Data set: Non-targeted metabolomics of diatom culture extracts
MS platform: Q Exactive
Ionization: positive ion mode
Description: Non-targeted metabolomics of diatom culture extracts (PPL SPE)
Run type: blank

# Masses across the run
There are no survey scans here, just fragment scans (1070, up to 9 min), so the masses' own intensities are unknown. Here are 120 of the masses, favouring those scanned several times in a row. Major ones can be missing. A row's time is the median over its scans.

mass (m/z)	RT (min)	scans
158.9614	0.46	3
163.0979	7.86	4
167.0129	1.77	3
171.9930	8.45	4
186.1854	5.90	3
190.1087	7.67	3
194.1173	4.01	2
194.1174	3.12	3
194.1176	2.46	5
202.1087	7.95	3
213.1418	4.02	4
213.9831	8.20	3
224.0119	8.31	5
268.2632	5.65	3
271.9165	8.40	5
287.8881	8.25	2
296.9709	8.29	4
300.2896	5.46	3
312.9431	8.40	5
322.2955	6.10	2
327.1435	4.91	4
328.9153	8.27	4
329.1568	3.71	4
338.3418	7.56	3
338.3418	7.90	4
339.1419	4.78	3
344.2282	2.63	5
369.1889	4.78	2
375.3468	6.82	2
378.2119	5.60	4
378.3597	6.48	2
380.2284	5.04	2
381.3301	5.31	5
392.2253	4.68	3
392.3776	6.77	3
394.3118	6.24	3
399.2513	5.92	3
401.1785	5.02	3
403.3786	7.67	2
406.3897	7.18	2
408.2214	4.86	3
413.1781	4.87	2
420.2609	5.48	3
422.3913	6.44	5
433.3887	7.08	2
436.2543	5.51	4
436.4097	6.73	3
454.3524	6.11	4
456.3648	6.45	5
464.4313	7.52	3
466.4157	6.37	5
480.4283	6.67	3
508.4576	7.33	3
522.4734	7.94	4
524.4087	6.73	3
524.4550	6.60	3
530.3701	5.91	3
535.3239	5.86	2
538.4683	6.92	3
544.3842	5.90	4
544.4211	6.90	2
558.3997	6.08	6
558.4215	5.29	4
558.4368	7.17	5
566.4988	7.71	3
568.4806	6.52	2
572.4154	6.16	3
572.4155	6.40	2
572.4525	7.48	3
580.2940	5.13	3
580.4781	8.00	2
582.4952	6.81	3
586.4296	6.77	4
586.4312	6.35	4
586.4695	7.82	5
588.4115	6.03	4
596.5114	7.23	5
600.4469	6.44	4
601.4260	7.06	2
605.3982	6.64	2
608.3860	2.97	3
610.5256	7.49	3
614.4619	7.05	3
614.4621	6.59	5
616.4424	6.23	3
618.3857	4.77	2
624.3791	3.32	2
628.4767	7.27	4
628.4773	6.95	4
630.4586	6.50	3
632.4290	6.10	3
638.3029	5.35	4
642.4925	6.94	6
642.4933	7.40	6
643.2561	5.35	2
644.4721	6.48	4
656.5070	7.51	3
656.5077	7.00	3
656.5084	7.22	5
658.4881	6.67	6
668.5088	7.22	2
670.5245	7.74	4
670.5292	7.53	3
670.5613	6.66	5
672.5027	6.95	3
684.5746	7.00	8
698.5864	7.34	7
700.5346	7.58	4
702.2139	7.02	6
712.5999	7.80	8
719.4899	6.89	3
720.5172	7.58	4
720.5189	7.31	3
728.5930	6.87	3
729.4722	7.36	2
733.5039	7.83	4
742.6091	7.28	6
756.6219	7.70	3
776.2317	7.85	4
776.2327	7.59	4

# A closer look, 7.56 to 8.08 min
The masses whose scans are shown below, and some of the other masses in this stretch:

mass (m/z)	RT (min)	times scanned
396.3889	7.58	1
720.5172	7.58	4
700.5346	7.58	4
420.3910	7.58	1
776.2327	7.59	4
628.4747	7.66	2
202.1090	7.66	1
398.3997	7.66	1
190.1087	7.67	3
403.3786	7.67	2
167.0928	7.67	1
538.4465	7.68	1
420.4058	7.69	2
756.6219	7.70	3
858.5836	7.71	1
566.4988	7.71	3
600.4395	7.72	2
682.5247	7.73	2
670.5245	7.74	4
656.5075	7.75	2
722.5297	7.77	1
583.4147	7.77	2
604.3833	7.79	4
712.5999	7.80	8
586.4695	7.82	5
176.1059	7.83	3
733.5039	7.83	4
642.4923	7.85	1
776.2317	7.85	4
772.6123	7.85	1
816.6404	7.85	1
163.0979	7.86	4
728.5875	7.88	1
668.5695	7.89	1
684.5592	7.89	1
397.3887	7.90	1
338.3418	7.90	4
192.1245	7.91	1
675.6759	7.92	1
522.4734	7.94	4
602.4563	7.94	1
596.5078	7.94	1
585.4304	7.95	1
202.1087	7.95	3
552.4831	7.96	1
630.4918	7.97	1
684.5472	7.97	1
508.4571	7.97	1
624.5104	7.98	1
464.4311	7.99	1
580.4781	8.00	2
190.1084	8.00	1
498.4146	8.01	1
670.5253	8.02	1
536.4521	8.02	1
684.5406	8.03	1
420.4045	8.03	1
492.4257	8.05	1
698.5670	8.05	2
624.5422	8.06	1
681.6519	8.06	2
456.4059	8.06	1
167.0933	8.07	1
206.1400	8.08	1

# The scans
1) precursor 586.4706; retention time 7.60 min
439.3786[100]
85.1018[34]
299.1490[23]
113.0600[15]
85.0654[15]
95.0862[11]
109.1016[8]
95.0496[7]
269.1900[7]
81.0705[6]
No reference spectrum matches. Ranked ion formulas (unconfirmed): C33H64NO7+, score 0.32. Low-mass fragments fit 109.1016 C8H13+, 95.0862 C7H11+, 95.0496 C6H7O+, 85.1018 C6H13+, 85.0654 C5H9O+, 81.0705 C6H9+.

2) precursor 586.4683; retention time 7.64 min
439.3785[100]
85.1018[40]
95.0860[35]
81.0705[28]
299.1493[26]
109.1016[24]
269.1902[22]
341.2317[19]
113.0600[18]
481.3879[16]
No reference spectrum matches. Ranked ion formulas (unconfirmed): C33H64NO7+, score 0.85. Under C33H64NO7+: peaks explained: 481.3879 C29H53O5+, 439.3785 C27H51O4+, 341.2317 C19H33O5+, 299.1493 C15H23O6+, 269.1902 C19H25O+, 113.0600 C6H9O2+, 109.1016 C8H13+, 95.0860 C7H11+, 85.1018 C6H13+, 81.0705 C6H9+.

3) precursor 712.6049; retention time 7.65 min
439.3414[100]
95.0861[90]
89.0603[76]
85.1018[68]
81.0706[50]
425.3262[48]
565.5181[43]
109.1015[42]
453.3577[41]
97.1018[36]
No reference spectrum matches. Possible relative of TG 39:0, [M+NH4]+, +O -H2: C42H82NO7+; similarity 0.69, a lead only. No confident formula. Low-mass fragments fit 109.1015 C8H13+, 97.1018 C7H13+, 95.0861 C7H11+, 89.0603 C4H9O2+, 85.1018 C6H13+, 81.0706 C6H9+. Often a marker: 89.0603 (polyethylene glycol unit); isomers are possible.

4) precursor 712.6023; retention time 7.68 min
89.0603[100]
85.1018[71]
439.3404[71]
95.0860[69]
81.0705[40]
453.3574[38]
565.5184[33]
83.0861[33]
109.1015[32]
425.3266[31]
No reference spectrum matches. No confident formula. Low-mass fragments fit 109.1015 C8H13+, 95.0860 C7H11+, 89.0603 C4H9O2+, 85.1018 C6H13+, 83.0861 C6H11+, 81.0705 C6H9+. Often a marker: 89.0603 (polyethylene glycol unit); isomers are possible.

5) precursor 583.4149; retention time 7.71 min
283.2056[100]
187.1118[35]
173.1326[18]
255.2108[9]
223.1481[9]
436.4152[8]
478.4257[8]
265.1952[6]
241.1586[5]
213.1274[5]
Tentative composition C40H55O3+. Likely class: Prenol lipids.
Structure candidates for C40H54O3 [M+H]+, most likely first:
fritschiellaxanthin, CC(C=CC=C(C)C=CC1=C(C)C(=O)C(O)CC1(C)C)=CC=CC=C(C)C=CC=C(C)C=CC1C(C)=CC(O)CC1(C)C (14%)
not listed (86%)
Peak assignments:
173.1326 C13H17+
187.1118 C13H15O+
213.1274 C15H17O+
223.1481 C17H19+
241.1586 C17H21O+
255.2108 C19H27+
265.1952 C20H25+
283.2056 C20H27O+

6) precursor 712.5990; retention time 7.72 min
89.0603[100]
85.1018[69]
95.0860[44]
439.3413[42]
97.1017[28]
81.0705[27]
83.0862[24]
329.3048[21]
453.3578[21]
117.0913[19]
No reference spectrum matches. No confident formula. Low-mass fragments fit 97.1017 C7H13+, 95.0860 C7H11+, 89.0603 C4H9O2+, 85.1018 C6H13+, 83.0862 C6H11+, 81.0705 C6H9+. Often a marker: 89.0603 (polyethylene glycol unit); isomers are possible.

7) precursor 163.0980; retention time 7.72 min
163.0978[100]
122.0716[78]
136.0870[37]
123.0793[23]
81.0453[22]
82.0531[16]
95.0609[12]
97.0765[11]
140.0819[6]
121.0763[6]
The ion is C8H11N4+.
Peak assignments:
81.0453 C4H5N2+
95.0609 C5H7N2+
97.0765 C5H9N2+
121.0763 C7H9N2+
122.0716 C6H8N3+
123.0793 C6H9N3+•
136.0870 C7H10N3+
163.0978 C8H11N4+ precursor

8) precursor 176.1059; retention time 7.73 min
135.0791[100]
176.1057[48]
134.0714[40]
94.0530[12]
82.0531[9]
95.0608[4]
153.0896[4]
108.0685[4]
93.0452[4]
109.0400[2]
Tentative composition C11H14NO+. This spectrum alone may not be enough to confirm it.

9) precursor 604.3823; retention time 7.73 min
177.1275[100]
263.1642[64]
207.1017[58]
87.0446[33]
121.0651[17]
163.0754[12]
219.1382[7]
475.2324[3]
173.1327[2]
Likely Cc1cc(CCC(=O)OCCOCCOCCOC(=O)CCc2cc(C)c(O)c(C(C)(C)C)c2)cc(C(C)(C)C)c1O (C34H50O8, [M+NH4]+). Likely class: Benzene and substituted derivatives.
Structure candidates for C34H50O8 [M+NH4]+, most likely first:
Cc1cc(CCC(=O)OCCOCCOCCOC(=O)CCc2cc(C)c(O)c(C(C)(C)C)c2)cc(C(C)(C)C)c1O (85%)
not listed (15%)
Peak assignments:
87.0446 C4H7O2+
121.0651 C8H9O+
163.0754 C10H11O2+
177.1275 C12H17O+ (*Cc1cc(C)c(O)c(C(C)(C)C)c1)
207.1017 C12H15O3+
219.1382 C14H19O2+ (*C(=O)CCc1cc(C)c(O)c(C(C)(C)C)c1)
263.1642 C16H23O3+ (*CCOC(=O)CCc1cc(C)c(O)c(C(C)(C)C)c1)

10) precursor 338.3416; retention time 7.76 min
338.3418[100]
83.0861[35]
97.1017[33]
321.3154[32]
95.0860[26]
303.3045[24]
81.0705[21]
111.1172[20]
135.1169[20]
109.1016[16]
Ion C22H44NO+, likely [M+H]+ of C22H43NO; structure open. Likely class: Fatty Acyls.
Peak assignments:
81.0705 C6H9+
83.0861 C6H11+
95.0860 C7H11+
97.1017 C7H13+
109.1016 C8H13+
111.1172 C8H15+
135.1169 C10H15+
303.3045 C22H39+
321.3154 C22H41O+
338.3418 C22H44NO+ precursor

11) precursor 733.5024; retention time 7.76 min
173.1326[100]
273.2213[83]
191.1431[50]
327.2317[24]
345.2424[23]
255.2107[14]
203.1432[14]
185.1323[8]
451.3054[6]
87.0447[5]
Tentative composition C46H69O7+.
Peak assignments:
87.0447 C4H7O2+
173.1326 C13H17+
185.1323 C14H17+
191.1431 C13H19O+
203.1432 C14H19O+
255.2107 C19H27+
273.2213 C19H29O+
327.2317 C22H31O2+
345.2424 C22H33O3+
451.3054 C26H43O6+

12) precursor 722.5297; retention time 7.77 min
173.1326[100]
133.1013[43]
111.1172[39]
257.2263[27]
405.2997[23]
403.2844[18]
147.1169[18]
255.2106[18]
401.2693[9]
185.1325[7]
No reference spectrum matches. No confident formula. Low-mass fragments fit 173.1326 C13H17+, 147.1169 C11H15+, 133.1013 C10H13+, 111.1172 C8H15+.

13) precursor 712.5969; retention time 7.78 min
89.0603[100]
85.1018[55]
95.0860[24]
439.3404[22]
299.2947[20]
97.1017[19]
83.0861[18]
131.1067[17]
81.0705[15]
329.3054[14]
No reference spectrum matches. No confident formula. Low-mass fragments fit 97.1017 C7H13+, 95.0860 C7H11+, 89.0603 C4H9O2+, 85.1018 C6H13+, 83.0861 C6H11+, 81.0705 C6H9+. Often a marker: 89.0603 (polyethylene glycol unit); isomers are possible.

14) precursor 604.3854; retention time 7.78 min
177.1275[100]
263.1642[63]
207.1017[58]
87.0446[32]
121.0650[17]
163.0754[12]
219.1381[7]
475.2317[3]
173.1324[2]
Likely Cc1cc(CCC(=O)OCCOCCOCCOC(=O)CCc2cc(C)c(O)c(C(C)(C)C)c2)cc(C(C)(C)C)c1O (C34H50O8, [M+NH4]+). Likely class: Benzene and substituted derivatives.
Structure candidates for C34H50O8 [M+NH4]+, most likely first:
Cc1cc(CCC(=O)OCCOCCOCCOC(=O)CCc2cc(C)c(O)c(C(C)(C)C)c2)cc(C(C)(C)C)c1O (85%)
not listed (15%)
Peak assignments:
87.0446 C4H7O2+
121.0650 C8H9O+
163.0754 C10H11O2+
177.1275 C12H17O+ (*Cc1cc(C)c(O)c(C(C)(C)C)c1)
207.1017 C12H15O3+
219.1381 C14H19O2+ (*C(=O)CCc1cc(C)c(O)c(C(C)(C)C)c1)
263.1642 C16H23O3+ (*CCOC(=O)CCc1cc(C)c(O)c(C(C)(C)C)c1)

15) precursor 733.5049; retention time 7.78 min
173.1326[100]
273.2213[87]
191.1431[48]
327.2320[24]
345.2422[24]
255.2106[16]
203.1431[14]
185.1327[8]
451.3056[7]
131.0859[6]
Tentative composition C46H69O7+.
Peak assignments:
131.0859 C10H11+
173.1326 C13H17+
185.1327 C14H17+
191.1431 C13H19O+
203.1431 C14H19O+
255.2106 C19H27+
273.2213 C19H29O+
327.2320 C22H31O2+
345.2422 C22H33O3+
451.3056 C26H43O6+

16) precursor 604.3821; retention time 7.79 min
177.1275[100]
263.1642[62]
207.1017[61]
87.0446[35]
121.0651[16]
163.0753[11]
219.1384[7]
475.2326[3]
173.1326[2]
Likely Cc1cc(CCC(=O)OCCOCCOCCOC(=O)CCc2cc(C)c(O)c(C(C)(C)C)c2)cc(C(C)(C)C)c1O (C34H50O8, [M+NH4]+). Likely class: Benzene and substituted derivatives.
Structure candidates for C34H50O8 [M+NH4]+, most likely first:
Cc1cc(CCC(=O)OCCOCCOCCOC(=O)CCc2cc(C)c(O)c(C(C)(C)C)c2)cc(C(C)(C)C)c1O (85%)
not listed (15%)
Peak assignments:
87.0446 C4H7O2+
121.0651 C8H9O+
163.0753 C10H11O2+
177.1275 C12H17O+ (*Cc1cc(C)c(O)c(C(C)(C)C)c1)
207.1017 C12H15O3+
219.1384 C14H19O2+ (*C(=O)CCc1cc(C)c(O)c(C(C)(C)C)c1)
263.1642 C16H23O3+ (*CCOC(=O)CCc1cc(C)c(O)c(C(C)(C)C)c1)

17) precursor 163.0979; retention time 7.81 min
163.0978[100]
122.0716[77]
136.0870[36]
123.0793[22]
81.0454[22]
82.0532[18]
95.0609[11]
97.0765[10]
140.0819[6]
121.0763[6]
The ion is C8H11N4+.
Peak assignments:
81.0454 C4H5N2+
95.0609 C5H7N2+
97.0765 C5H9N2+
121.0763 C7H9N2+
122.0716 C6H8N3+
123.0793 C6H9N3+•
136.0870 C7H10N3+
163.0978 C8H11N4+ precursor

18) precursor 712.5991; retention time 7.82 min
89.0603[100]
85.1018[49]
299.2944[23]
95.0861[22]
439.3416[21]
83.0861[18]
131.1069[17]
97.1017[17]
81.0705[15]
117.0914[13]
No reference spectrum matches. Ranked ion formulas (unconfirmed): C42H83NO5P+, score 0.33. Low-mass fragments fit 97.1017 C7H13+, 95.0861 C7H11+, 89.0603 C4H9O2+, 85.1018 C6H13+, 83.0861 C6H11+, 81.0705 C6H9+. Often a marker: 89.0603 (polyethylene glycol unit); isomers are possible.

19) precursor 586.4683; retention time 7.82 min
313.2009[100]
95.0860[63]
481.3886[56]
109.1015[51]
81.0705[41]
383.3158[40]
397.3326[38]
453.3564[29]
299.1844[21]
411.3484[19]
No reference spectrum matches. Ranked ion formulas (unconfirmed): C33H64NO7+, score 0.85. Under C33H64NO7+: fragment formulas: 481.3886 C29H53O5+, 453.3564 C27H49O5+, 411.3484 C25H47O4+, 397.3326 C24H45O4+, 383.3158 C23H43O4+, 313.2009 C17H29O5+, 109.1015 C8H13+, 95.0860 C7H11+, 81.0705 C6H9+.

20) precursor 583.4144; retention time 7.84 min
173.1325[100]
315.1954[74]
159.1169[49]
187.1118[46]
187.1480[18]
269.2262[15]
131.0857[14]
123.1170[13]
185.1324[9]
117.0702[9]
Tentative composition C40H55O3+. Likely class: Prenol lipids.
Structure candidates for C40H54O3 [M+H]+, most likely first:
Flexixanthin, CC(C=CC=C(C)C=CC=C(C)C=CCC(C)(C)O)=CC=CC=C(C)C=CC=C(C)C=CC1=C(C)C(=O)C(O)CC1(C)C (14%)
fritschiellaxanthin, CC(C=CC=C(C)C=CC1=C(C)C(=O)C(O)CC1(C)C)=CC=CC=C(C)C=CC=C(C)C=CC1C(C)=CC(O)CC1(C)C (9%)
Deinoxanthin, CC(C=CC=C(C)C=CC=C(C)C=CCC(C)(C)O)=CC=CC=C(C)C=CC=C(C)C=CC1=C(C)C(=O)CC(O)C1(C)C (7%)
CC(C=CC=C(C)C=CC1=C(C)C(O)=C(O)CC1(C)C)=CC=CC=C(C)C=CC=C(C)C=CC1C(C)=CC(O)CC1(C)C (4%)
1,1'-(OH)2-2-keto-3,4,3',4'-tetradehydrolycopene, CC(C=CC=C(C)C=CC=C(C)C=CCC(C)(C)O)=CC=CC=C(C)C=CC=C(C)C=CC=C(C)C=CC(=O)C(C)(C)O (4%)
not listed (62%)
Peak assignments:
117.0702 C9H9+
123.1170 C9H15+
131.0857 C10H11+
159.1169 C12H15+
173.1325 C13H17+
185.1324 C14H17+
187.1118 C13H15O+
187.1480 C14H19+
269.2262 C20H29+
315.1954 C20H27O3+

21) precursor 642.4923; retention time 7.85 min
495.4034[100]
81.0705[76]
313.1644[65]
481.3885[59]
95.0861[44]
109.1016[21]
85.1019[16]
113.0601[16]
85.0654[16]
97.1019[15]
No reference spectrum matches. Ranked ion formulas (unconfirmed): C36H68NO8+, score 0.66. Under C36H68NO8+: peaks explained: 495.4034 C30H55O5+, 481.3885 C29H53O5+, 313.1644 C16H25O6+, 113.0601 C6H9O2+, 109.1016 C8H13+, 97.1019 C7H13+, 95.0861 C7H11+, 85.1019 C6H13+, 85.0654 C5H9O+, 81.0705 C6H9+.

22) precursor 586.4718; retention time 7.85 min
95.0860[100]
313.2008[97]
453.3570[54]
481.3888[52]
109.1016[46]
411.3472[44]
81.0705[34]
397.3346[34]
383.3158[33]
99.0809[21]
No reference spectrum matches. No confident formula. Low-mass fragments fit 109.1016 C8H13+, 99.0809 C6H11O+, 95.0860 C7H11+, 81.0705 C6H9+.

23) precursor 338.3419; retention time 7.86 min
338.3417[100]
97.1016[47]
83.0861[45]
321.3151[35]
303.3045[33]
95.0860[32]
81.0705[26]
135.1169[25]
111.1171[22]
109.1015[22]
The ion is C22H44NO+. Likely class: Fatty Acyls. Possibly formed in the source.
Peak assignments:
81.0705 C6H9+
83.0861 C6H11+
95.0860 C7H11+
97.1016 C7H13+
109.1015 C8H13+
111.1171 C8H15+
135.1169 C10H15+
303.3045 C22H39+
321.3151 C22H41O+
338.3417 C22H44NO+ precursor

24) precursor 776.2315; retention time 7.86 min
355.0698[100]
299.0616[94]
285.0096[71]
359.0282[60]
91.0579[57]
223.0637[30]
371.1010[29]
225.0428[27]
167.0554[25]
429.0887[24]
Likely siloxane background ion.

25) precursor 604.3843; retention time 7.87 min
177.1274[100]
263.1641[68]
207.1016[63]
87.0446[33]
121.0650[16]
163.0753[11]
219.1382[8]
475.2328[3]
Likely Cc1cc(CCC(=O)OCCOCCOCCOC(=O)CCc2cc(C)c(O)c(C(C)(C)C)c2)cc(C(C)(C)C)c1O (C34H50O8, [M+NH4]+). Likely class: Benzene and substituted derivatives.
Structure candidates for C34H50O8 [M+NH4]+, most likely first:
Cc1cc(CCC(=O)OCCOCCOCCOC(=O)CCc2cc(C)c(O)c(C(C)(C)C)c2)cc(C(C)(C)C)c1O (85%)
not listed (15%)
Peak assignments:
87.0446 C4H7O2+
121.0650 C8H9O+
163.0753 C10H11O2+
177.1274 C12H17O+ (*Cc1cc(C)c(O)c(C(C)(C)C)c1)
207.1016 C12H15O3+
219.1382 C14H19O2+ (*C(=O)CCc1cc(C)c(O)c(C(C)(C)C)c1)
263.1641 C16H23O3+ (*CCOC(=O)CCc1cc(C)c(O)c(C(C)(C)C)c1)

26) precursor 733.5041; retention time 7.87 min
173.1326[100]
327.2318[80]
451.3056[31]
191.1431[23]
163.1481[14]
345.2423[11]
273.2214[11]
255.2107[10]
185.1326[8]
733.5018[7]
Tentative composition C46H69O7+.
Peak assignments:
163.1481 C12H19+
173.1326 C13H17+
185.1326 C14H17+
191.1431 C13H19O+
255.2107 C19H27+
273.2214 C19H29O+
327.2318 C22H31O2+
345.2423 C22H33O3+
451.3056 C26H43O6+
733.5018 C46H69O7+ precursor

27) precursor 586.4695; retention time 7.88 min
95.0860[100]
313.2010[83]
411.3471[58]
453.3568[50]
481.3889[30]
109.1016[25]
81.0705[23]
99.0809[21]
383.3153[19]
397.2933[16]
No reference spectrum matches. Ranked ion formulas (unconfirmed): C33H64NO7+, score 0.55. Under C33H64NO7+: assigned ions: 481.3889 C29H53O5+, 453.3568 C27H49O5+, 411.3471 C25H47O4+, 383.3153 C23H43O4+, 313.2010 C17H29O5+, 109.1016 C8H13+, 99.0809 C6H11O+, 95.0860 C7H11+, 81.0705 C6H9+.

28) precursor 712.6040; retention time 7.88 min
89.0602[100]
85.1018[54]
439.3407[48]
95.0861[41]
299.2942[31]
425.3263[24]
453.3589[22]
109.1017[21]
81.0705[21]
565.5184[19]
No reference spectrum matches. No confident formula. Low-mass fragments fit 109.1017 C8H13+, 95.0861 C7H11+, 89.0602 C4H9O2+, 85.1018 C6H13+, 81.0705 C6H9+. Often a marker: 89.0602 (polyethylene glycol unit); isomers are possible.

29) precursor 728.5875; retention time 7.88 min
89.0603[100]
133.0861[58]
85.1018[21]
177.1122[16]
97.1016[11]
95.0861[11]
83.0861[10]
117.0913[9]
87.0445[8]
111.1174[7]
[M+NH4]+ of C38H78O11; a weak lead is CCCCCCCCCCCCCCCCCCOCCOCCOCCOCCOCCOCCOCCOCCOCCOCCO or something close to it. Likely class: Organooxygen compounds.
Peak assignments:
83.0861 C6H11+
85.1018 C6H13+
87.0445 C4H7O2+
95.0861 C7H11+
97.1016 C7H13+
111.1174 C8H15+
117.0913 C6H13O2+

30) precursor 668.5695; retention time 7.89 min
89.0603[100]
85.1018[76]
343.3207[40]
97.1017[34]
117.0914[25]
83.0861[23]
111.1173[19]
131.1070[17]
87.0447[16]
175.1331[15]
Tentative composition C36H78NO9+.
Peak assignments:
83.0861 C6H11+
85.1018 C6H13+
87.0447 C4H7O2+
97.1017 C7H13+
111.1173 C8H15+
117.0914 C6H13O2+
131.1070 C7H15O2+
175.1331 C9H19O3+
343.3207 C21H43O3+

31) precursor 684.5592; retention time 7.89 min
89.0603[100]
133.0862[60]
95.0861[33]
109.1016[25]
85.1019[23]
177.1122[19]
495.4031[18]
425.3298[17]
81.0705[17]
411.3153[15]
Ion C36H78NO10+, likely [M+NH4]+ of C36H74O10; structure open.
Structure candidates for C36H74O10 [M+NH4]+, most likely first:
CCCCCCCCCCCCCCCCCCOCCOCCOCCOCCOCCOCCOCCOCCOCCO (38%)
not listed (62%)
Peak assignments:
81.0705 C6H9+
85.1019 C6H13+
95.0861 C7H11+
109.1016 C8H13+

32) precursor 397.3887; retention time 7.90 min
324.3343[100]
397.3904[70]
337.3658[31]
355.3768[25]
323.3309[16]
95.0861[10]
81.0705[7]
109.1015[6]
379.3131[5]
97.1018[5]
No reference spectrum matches. No confident formula. Low-mass fragments fit 109.1015 C8H13+, 97.1018 C7H13+, 95.0861 C7H11+, 81.0705 C6H9+.

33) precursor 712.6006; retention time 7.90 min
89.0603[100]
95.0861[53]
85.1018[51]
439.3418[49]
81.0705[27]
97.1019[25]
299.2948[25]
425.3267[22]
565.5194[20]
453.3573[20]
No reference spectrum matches. No confident formula. Low-mass fragments fit 97.1019 C7H13+, 95.0861 C7H11+, 89.0603 C4H9O2+, 85.1018 C6H13+, 81.0705 C6H9+. Often a marker: 89.0603 (polyethylene glycol unit); isomers are possible.

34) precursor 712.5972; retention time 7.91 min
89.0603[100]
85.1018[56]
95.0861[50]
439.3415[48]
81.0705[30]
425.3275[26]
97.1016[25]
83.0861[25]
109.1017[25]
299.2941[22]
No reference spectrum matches. No confident formula. Low-mass fragments fit 109.1017 C8H13+, 97.1016 C7H13+, 95.0861 C7H11+, 89.0603 C4H9O2+, 85.1018 C6H13+, 83.0861 C6H11+, 81.0705 C6H9+. Often a marker: 89.0603 (polyethylene glycol unit); isomers are possible.

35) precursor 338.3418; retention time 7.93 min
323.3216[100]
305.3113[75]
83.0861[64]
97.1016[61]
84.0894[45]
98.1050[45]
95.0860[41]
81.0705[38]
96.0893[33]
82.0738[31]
The ion is C22H44NO+. Possibly formed in the source. Much of the strong signal is not assigned to this ion.

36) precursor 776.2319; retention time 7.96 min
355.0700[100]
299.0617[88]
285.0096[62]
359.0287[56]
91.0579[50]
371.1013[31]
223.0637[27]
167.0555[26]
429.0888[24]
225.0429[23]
Likely siloxane background ion.

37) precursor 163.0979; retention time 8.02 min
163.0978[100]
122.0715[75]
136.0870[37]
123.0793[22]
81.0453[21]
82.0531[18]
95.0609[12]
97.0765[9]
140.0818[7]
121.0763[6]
The ion is C8H11N4+.
Peak assignments:
81.0453 C4H5N2+
95.0609 C5H7N2+
97.0765 C5H9N2+
121.0763 C7H9N2+
122.0715 C6H8N3+
123.0793 C6H9N3+•
136.0870 C7H10N3+
163.0978 C8H11N4+ precursor

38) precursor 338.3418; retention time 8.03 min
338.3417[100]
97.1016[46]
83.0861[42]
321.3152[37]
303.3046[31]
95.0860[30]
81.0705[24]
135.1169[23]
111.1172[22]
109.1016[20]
Ion C22H44NO+, likely [M+H]+ of C22H43NO; structure open. Likely class: Fatty Acyls.
Peak assignments:
81.0705 C6H9+
83.0861 C6H11+
95.0860 C7H11+
97.1016 C7H13+
109.1016 C8H13+
111.1172 C8H15+
135.1169 C10H15+
303.3046 C22H39+
321.3152 C22H41O+
338.3417 C22H44NO+ precursor

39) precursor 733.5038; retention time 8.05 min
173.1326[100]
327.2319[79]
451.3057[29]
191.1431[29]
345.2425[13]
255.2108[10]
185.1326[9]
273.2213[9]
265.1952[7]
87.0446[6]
Tentative composition C46H69O7+.
Peak assignments:
87.0446 C4H7O2+
173.1326 C13H17+
185.1326 C14H17+
191.1431 C13H19O+
255.2108 C19H27+
265.1952 C20H25+
273.2213 C19H29O+
327.2319 C22H31O2+
345.2425 C22H33O3+
451.3057 C26H43O6+

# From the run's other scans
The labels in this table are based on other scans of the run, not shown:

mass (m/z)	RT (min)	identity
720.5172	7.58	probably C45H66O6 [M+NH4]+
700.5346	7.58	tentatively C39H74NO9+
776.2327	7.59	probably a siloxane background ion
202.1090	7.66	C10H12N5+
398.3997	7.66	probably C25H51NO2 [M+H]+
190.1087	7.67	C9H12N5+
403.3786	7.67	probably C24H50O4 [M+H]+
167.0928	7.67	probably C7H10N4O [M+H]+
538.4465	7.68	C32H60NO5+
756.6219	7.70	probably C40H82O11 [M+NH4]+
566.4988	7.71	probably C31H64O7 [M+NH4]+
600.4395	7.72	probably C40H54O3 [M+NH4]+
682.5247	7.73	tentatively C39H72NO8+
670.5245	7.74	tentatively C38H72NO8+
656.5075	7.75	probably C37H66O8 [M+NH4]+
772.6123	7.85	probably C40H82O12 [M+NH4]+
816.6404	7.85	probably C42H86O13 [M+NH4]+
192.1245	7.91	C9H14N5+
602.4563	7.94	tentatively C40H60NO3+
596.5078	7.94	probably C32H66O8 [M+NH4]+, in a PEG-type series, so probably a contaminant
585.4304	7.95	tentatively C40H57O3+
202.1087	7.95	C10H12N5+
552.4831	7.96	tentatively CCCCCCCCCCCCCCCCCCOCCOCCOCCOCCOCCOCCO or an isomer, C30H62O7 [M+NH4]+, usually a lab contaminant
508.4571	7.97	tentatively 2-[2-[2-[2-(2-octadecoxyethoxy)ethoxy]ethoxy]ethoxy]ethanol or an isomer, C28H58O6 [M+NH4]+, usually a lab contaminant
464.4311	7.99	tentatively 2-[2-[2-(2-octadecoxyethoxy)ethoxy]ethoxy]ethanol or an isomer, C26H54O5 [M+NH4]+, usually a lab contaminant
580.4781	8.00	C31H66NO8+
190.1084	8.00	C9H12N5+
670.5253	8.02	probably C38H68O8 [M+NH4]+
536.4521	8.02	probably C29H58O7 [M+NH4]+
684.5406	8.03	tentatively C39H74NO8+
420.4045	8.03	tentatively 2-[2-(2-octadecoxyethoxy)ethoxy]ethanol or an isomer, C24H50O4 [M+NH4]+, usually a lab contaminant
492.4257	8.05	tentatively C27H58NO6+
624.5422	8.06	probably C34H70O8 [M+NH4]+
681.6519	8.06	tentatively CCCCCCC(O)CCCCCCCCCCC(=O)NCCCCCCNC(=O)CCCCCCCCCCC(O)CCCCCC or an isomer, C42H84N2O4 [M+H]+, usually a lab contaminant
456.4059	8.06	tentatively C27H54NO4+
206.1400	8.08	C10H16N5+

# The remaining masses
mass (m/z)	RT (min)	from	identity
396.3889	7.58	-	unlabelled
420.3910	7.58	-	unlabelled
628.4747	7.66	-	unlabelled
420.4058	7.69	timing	probably [M+NH4]+ of the molecule that gives 403.3786 (C24H50O4)
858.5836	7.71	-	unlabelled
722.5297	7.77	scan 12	unlabelled
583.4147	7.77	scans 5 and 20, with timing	probably [M+H]+ of the molecule that gives 600.4395 (C40H54O3)
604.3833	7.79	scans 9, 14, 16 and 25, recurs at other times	likely Cc1cc(CCC(=O)OCCOCCOCCOC(=O)CCc2cc(C)c(O)c(C(C)(C)C)c2)cc(C(C)(C)C)c1O, C34H50O8 [M+NH4]+, usually a lab contaminant (perhaps background, or a peak's tail)
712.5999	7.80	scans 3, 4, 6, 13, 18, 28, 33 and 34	unlabelled
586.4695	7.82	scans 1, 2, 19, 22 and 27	unlabelled
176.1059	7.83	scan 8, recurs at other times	tentatively C11H14NO+ (perhaps background, or a peak's tail)
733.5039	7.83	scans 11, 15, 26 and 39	tentatively C46H69O7+
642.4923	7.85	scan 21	unlabelled
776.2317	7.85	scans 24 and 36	probably a siloxane background ion
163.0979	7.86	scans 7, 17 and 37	C8H11N4+
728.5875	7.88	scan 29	tentatively CCCCCCCCCCCCCCCCCCOCCOCCOCCOCCOCCOCCOCCOCCOCCOCCO or an isomer, C38H78O11 [M+NH4]+, usually a lab contaminant
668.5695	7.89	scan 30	tentatively C36H78NO9+
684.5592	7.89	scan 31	probably C36H74O10 [M+NH4]+
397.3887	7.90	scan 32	unlabelled
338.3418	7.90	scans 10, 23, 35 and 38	probably C22H43NO [M+H]+
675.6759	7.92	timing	probably [2M+H]+ of the molecule that gives 338.3418 (C22H43NO)
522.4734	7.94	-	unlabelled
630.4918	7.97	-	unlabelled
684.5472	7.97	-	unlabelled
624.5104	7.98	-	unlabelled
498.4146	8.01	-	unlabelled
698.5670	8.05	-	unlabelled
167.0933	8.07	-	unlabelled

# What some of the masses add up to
- At 7.67 min, 2 masses probably come from one molecule, C24H50O4: 403.3786 [M+H]+ and 420.4058 [M+NH4]+.
- At 7.72 min, 2 masses probably come from one molecule, C40H54O3: 600.4395 [M+NH4]+ and 583.4147 [M+H]+.
- At 7.90 min, 2 masses probably come from one molecule, C22H43NO: 338.3418 [M+H]+ and 675.6759 [2M+H]+.